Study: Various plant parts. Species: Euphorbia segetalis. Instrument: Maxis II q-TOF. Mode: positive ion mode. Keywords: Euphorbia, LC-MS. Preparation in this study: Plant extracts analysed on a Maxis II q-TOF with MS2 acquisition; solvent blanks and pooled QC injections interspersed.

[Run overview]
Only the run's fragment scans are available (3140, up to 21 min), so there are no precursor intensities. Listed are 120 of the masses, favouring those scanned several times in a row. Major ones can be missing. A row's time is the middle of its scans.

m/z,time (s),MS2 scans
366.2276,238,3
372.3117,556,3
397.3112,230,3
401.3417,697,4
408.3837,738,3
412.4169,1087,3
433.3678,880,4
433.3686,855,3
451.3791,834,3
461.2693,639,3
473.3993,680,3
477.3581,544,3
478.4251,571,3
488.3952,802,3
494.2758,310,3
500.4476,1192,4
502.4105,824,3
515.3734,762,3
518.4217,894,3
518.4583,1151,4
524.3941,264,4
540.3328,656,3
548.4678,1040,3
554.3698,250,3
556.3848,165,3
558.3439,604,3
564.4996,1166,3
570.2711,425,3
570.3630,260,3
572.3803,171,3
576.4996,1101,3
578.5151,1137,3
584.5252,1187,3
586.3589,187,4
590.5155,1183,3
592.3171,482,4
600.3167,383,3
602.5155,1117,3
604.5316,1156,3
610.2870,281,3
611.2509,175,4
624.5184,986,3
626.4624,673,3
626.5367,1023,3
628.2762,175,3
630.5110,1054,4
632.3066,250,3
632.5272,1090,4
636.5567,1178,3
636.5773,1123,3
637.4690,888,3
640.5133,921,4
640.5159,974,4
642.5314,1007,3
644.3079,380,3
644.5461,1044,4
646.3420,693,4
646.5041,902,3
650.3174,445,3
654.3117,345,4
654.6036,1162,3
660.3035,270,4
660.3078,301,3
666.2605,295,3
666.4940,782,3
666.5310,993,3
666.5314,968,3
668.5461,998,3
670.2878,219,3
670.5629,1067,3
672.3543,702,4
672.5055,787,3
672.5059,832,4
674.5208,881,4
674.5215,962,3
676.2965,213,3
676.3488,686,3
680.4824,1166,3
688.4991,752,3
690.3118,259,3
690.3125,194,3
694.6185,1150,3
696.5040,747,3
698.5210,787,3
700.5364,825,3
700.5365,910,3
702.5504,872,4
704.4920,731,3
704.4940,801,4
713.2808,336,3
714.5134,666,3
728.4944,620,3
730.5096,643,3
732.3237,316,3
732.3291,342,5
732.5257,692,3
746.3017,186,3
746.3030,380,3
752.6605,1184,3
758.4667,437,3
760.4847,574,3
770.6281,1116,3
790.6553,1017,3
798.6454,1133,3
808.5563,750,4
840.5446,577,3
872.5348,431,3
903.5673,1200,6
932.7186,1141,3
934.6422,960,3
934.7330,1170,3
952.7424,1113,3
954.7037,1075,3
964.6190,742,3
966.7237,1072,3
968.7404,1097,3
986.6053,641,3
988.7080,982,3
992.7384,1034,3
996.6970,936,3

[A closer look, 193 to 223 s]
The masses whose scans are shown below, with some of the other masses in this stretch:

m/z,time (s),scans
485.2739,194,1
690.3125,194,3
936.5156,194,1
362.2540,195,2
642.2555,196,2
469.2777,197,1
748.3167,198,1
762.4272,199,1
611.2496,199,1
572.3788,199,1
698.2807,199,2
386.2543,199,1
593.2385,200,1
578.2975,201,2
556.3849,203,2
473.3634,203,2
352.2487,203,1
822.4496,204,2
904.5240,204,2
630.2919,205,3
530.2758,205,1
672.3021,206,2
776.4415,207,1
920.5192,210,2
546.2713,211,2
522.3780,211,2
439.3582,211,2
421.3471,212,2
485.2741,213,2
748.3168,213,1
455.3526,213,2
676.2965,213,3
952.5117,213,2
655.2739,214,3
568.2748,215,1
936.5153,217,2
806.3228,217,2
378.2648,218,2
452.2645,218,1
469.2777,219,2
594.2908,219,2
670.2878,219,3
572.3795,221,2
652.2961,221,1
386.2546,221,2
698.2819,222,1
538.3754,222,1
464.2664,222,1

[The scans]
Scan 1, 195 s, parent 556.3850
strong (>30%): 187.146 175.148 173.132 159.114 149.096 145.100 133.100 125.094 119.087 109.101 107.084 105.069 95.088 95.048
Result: Ion formula probably C30H54NO8+. Another ion of the same compound would help confirm this.

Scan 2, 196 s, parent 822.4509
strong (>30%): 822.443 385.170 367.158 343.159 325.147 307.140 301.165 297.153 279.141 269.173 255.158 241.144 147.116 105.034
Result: No confident formula. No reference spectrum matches.

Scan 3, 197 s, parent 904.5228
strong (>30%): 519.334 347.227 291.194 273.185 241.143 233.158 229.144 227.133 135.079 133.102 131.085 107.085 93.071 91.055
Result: Small ions: 131.085 C10H11+, 107.085 C8H11+, 91.055 C7H7+. Commonly read as 91.055 (benzyl or tropylium), though other structures fit. No confident formula. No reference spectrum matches.

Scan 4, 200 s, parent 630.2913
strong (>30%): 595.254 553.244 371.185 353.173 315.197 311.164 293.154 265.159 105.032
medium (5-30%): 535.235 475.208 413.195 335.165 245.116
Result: Composition C33H44NO11+; not identified further.
Peak assignments: 595.254: C33H39O10+; 553.244: C31H37O9+; 413.195: C24H29O6+; 371.185: C22H27O5+; 353.173: C22H25O4+; 335.165: C25H21N+•; 315.197: C23H25N+•; 311.164: C20H23O3+; 293.154: C20H21O2+; 265.159: C19H21O+; 245.116: C15H17O3+; 105.032: C7H5O+

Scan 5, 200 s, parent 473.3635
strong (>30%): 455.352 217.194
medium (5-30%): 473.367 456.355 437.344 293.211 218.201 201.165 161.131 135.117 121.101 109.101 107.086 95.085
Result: C30H49O4+; most likely C30H48O4 as [M+H]+. No structure assigned.
Peak assignments: 455.352: C30H47O3+; 293.211: C18H29O3+; 217.194: C16H25+; 135.117: C10H15+; 109.101: C8H13+; 107.086: C8H11+; 95.085: C7H11+

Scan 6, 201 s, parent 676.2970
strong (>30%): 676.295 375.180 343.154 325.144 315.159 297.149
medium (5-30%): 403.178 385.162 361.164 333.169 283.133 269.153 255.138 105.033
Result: Composition C34H46NO13+; not identified further.
Peak assignments: 676.295: precursor; 403.178: C25H25NO4+•; 385.162: C22H25O6+; 375.180: C21H27O6+; 361.164: C20H25O6+; 343.154: C20H23O5+; 333.169: C19H25O5+; 325.144: C20H21O4+; 315.159: C19H23O4+; 297.149: C19H21O3+; 283.133: C18H19O3+; 269.153: C18H21O2+; 255.138: C17H19O2+; 105.033: C7H5O+

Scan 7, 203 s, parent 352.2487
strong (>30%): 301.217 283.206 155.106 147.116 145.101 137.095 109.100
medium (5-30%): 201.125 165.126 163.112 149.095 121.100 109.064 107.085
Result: C20H34NO4+; most likely C20H30O4 as [M+NH4]+. No structure assigned.
Peak assignments: 165.126: C11H17O+; 163.112: C11H15O+; 155.106: C9H15O2+; 147.116: C11H15+; 145.101: C11H13+; 109.100: C8H13+; 109.064: C7H9O+; 107.085: C8H11+

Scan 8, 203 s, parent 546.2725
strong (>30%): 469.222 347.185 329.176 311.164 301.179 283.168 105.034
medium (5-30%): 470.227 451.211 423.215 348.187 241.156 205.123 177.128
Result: C29H40NO9+; most likely C29H36O9 as [M+NH4]+. No structure assigned.
Peak assignments: 469.222: C27H33O7+; 451.211: C27H31O6+; 423.215: C26H31O5+; 347.185: C20H27O5+; 311.164: C20H23O3+; 301.179: C19H25O3+; 283.168: C19H23O2+; 177.128: C12H17O+; 105.034: C7H5O+

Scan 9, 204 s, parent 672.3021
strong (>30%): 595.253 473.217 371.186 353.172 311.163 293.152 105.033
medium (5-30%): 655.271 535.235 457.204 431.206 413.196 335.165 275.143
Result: Composition C35H46NO12+; not identified further.
Peak assignments: 655.271: C35H43O12+; 595.253: C33H39O10+; 535.235: C34H33NO5+•; 473.217: C26H33O8+; 457.204: C22H33O10+; 431.206: C24H31O7+; 413.196: C24H29O6+; 371.186: C22H27O5+; 353.172: C22H25O4+; 335.165: C25H21N+•; 311.163: C20H23O3+; 293.152: C20H21O2+; 275.143: C20H19O+; 105.033: C7H5O+

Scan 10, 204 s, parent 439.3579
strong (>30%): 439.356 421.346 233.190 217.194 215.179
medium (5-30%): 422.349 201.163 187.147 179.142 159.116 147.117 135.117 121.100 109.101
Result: Composition C30H47O2+; not identified further.
Peak assignments: 439.356: precursor; 421.346: C30H45O+; 233.190: C16H25O+; 217.194: C16H25+; 215.179: C16H23+; 201.163: C15H21+; 187.147: C14H19+; 179.142: C12H19O+; 159.116: C12H15+; 147.117: C11H15+; 135.117: C10H15+; 109.101: C8H13+

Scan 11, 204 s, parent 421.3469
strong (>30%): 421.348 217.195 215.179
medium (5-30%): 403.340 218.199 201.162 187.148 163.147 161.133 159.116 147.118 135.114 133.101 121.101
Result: Composition C30H45O+; not identified further.
Peak assignments: 421.348: precursor; 217.195: C16H25+; 215.179: C16H23+; 201.162: C15H21+; 187.148: C14H19+; 163.147: C12H19+; 161.133: C12H17+; 159.116: C12H15+

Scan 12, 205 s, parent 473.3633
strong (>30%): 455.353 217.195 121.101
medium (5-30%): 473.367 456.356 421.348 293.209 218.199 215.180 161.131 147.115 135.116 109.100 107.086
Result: C30H49O4+; most likely C30H48O4 as [M+H]+. No structure assigned.
Peak assignments: 473.367: precursor; 455.353: C30H47O3+; 293.209: C18H29O3+; 217.195: C16H25+; 215.180: C16H23+; 161.131: C12H17+; 135.116: C10H15+; 107.086: C8H11+

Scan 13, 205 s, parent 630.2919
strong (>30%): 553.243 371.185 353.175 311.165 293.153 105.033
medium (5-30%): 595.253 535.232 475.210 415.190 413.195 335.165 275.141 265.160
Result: C33H44NO11+; most likely C33H40O11 as [M+NH4]+. No structure assigned.
Peak assignments: 595.253: C33H39O10+; 553.243: C31H37O9+; 535.232: C31H35O8+; 413.195: C24H29O6+; 371.185: C22H27O5+; 353.175: C22H25O4+; 335.165: C22H23O3+; 311.165: C20H23O3+; 293.153: C20H21O2+; 275.141: C20H19O+; 105.033: C7H5O+

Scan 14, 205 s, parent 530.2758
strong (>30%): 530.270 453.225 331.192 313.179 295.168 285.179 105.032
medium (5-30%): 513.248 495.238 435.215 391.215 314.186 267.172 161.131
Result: Precursor loses NH3 to 513.248, H2O + NH3 to 495.238. Small ions: 161.131 C12H17+. No confident formula. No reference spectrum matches.

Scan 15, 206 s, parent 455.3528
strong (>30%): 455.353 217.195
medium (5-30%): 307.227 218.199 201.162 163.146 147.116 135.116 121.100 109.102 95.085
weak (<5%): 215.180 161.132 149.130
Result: Composition C30H47O3+; not identified further.
Peak assignments: 455.353: precursor; 307.227: C19H31O3+; 217.195: C16H25+; 201.162: C15H21+; 161.132: C12H17+; 147.116: C11H15+; 135.116: C10H15+; 95.085: C7H11+

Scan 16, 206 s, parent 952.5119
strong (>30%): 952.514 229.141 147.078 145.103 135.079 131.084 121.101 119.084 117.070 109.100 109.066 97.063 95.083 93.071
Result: Ion formula probably C45H78NO20+. A better scan would help confirm this.

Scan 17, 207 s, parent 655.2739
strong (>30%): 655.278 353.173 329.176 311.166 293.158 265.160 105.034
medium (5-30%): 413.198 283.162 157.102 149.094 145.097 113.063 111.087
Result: Ion formula probably C35H43O12+. Another ion of the same compound would help confirm this.

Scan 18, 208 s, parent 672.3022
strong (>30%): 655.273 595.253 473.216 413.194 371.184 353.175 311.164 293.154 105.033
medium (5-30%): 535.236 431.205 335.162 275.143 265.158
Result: Composition C35H46NO12+; not identified further.
Peak assignments: 655.273: C35H43O12+; 595.253: C33H39O10+; 535.236: C34H33NO5+•; 473.216: C26H33O8+; 431.205: C24H31O7+; 413.194: C24H29O6+; 371.184: C22H27O5+; 353.175: C22H25O4+; 335.162: C22H23O3+; 311.164: C20H23O3+; 293.154: C20H21O2+; 275.143: C20H19O+; 265.158: C19H21O+; 105.033: C7H5O+

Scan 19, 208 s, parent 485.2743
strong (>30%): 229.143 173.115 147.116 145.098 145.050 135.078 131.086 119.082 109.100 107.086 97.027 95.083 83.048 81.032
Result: Small ions: 147.116 C11H15+, 131.086 C10H11+, 107.086 C8H11+. No confident formula. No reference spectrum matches.

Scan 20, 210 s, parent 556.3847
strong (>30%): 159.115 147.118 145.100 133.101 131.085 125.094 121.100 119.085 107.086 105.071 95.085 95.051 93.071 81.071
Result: Ion formula probably C30H54NO8+. Another ion of the same compound would help confirm this.

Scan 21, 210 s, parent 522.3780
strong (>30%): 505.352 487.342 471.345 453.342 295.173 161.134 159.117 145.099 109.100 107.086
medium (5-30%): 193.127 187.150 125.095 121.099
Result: Ion formula probably C30H52NO6+.

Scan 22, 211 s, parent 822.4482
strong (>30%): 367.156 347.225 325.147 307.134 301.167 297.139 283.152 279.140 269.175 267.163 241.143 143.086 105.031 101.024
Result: Small ions: 143.086 C11H11+. No confident formula. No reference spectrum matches.

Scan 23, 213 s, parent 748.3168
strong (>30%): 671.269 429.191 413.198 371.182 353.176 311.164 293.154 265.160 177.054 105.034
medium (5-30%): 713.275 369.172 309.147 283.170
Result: Composition C37H50NO15+; not identified further.
Peak assignments: 671.269: C35H43O13+; 429.191: C24H29O7+; 413.198: C27H27NO3+•; 369.172: C25H23NO2+•; 353.176: C25H23NO+•; 311.164: C20H23O3+; 309.147: C20H21O3+; 293.154: C20H21O2+; 283.170: C19H23O2+; 177.054: C10H9O3+; 105.034: C7H5O+

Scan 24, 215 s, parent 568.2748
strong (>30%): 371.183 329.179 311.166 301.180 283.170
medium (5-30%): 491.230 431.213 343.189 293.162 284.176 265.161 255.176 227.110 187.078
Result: Composition C28H42NO11+; not identified further.
Peak assignments: 431.213: C20H33NO9+•; 371.183: C22H27O5+; 343.189: C21H27O4+; 329.179: C13H29O9+; 311.166: C23H21N+•; 301.180: C19H25O3+; 293.162: C16H23NO4+•; 283.170: C19H23O2+

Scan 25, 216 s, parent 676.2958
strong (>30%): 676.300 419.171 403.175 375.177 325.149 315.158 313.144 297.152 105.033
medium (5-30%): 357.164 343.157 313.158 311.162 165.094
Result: No confident formula. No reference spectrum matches.

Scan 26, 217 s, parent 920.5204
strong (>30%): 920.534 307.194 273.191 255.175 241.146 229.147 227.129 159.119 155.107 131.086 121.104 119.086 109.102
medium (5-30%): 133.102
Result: Small ions: 119.086 C9H11+, 109.102 C8H13+. No confident formula. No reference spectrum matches.

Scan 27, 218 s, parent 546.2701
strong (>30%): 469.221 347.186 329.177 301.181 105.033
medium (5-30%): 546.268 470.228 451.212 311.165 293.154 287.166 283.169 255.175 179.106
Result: C29H40NO9+; most likely C29H36O9 as [M+NH4]+. No structure assigned.
Peak assignments: 546.268: precursor; 470.228: C27H34O7+•; 469.221: C27H33O7+; 451.212: C27H31O6+; 347.186: C20H27O5+; 311.165: C20H23O3+; 301.181: C19H25O3+; 293.154: C20H21O2+; 283.169: C19H23O2+; 255.175: C18H23O+; 179.106: C11H15O2+; 105.033: C7H5O+

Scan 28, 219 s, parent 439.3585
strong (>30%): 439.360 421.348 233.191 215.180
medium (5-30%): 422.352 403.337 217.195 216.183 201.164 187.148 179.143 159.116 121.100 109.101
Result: Precursor loses 2 H2O to 403.337. Small ions: 159.116 C12H15+, 109.101 C8H13+. No confident formula. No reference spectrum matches.

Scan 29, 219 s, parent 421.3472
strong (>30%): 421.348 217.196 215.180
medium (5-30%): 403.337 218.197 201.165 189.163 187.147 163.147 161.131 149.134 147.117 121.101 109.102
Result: No confident formula. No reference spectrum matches.

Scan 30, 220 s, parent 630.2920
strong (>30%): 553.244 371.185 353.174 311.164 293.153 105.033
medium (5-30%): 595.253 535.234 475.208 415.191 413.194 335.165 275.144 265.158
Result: C33H44NO11+; most likely C33H40O11 as [M+NH4]+. No structure assigned.
Peak assignments: 595.253: C33H39O10+; 553.244: C31H37O9+; 535.234: C31H35O8+; 413.194: C24H29O6+; 371.185: C22H27O5+; 353.174: C22H25O4+; 335.165: C22H23O3+; 311.164: C20H23O3+; 293.153: C20H21O2+; 265.158: C19H21O+; 105.033: C7H5O+

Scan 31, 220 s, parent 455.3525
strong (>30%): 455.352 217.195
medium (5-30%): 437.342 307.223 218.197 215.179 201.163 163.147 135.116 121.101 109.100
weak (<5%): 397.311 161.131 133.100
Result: Composition C30H47O3+; not identified further.
Peak assignments: 455.352: precursor; 437.342: C30H45O2+; 217.195: C16H25+; 215.179: C16H23+; 201.163: C15H21+; 135.116: C10H15+; 109.100: C8H13+

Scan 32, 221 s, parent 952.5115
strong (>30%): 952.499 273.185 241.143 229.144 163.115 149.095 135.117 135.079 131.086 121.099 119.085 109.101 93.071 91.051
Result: Ion formula probably C45H78NO20+.

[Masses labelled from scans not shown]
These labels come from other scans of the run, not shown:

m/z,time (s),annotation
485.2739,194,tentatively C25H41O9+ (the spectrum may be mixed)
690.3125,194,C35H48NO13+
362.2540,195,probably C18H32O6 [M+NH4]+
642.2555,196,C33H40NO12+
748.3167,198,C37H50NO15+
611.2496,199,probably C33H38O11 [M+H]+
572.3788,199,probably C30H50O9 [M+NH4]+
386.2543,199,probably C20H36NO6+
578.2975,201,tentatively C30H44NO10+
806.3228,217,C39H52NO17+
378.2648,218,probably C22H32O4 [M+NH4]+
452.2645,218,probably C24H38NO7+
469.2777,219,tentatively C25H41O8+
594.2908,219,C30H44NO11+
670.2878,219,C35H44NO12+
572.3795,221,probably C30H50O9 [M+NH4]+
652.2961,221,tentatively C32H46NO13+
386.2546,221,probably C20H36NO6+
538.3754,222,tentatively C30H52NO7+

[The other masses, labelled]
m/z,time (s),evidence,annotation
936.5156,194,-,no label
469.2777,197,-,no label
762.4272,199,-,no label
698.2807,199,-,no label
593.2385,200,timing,probably [M+H-H2O]+ of the molecule that gives 611.2496 (C33H38O11)
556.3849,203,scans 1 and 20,tentatively C30H54NO8+
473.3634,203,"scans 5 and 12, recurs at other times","probably C30H48O4 [M+H]+ (perhaps background, or a peak's tail)"
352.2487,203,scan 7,probably C20H30O4 [M+NH4]+
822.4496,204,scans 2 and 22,no label
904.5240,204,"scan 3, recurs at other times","no label (perhaps background, or a peak's tail)"
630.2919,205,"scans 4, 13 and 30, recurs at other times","probably C33H40O11 [M+NH4]+ (perhaps background, or a peak's tail)"
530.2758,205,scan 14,no label
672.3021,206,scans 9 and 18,C35H46NO12+
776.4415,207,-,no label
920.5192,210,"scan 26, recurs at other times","no label (perhaps background, or a peak's tail)"
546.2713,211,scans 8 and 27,probably C29H36O9 [M+NH4]+
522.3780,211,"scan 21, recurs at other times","tentatively C30H52NO6+ (perhaps background, or a peak's tail)"
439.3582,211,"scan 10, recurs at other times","C30H47O2+ (perhaps background, or a peak's tail)"
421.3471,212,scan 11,C30H45O+
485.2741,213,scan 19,no label
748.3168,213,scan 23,C37H50NO15+
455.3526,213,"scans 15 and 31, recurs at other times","C30H47O3+ (perhaps background, or a peak's tail)"
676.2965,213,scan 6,C34H46NO13+
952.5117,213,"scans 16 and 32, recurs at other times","tentatively C45H78NO20+ (perhaps background, or a peak's tail)"
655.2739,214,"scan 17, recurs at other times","tentatively C35H43O12+ (perhaps background, or a peak's tail)"
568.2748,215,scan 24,C28H42NO11+
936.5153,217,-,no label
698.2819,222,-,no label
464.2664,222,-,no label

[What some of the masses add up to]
- At 199 s, 2 masses probably come from one molecule, C33H38O11: 611.2496 [M+H]+ and 593.2385 [M+H-H2O]+.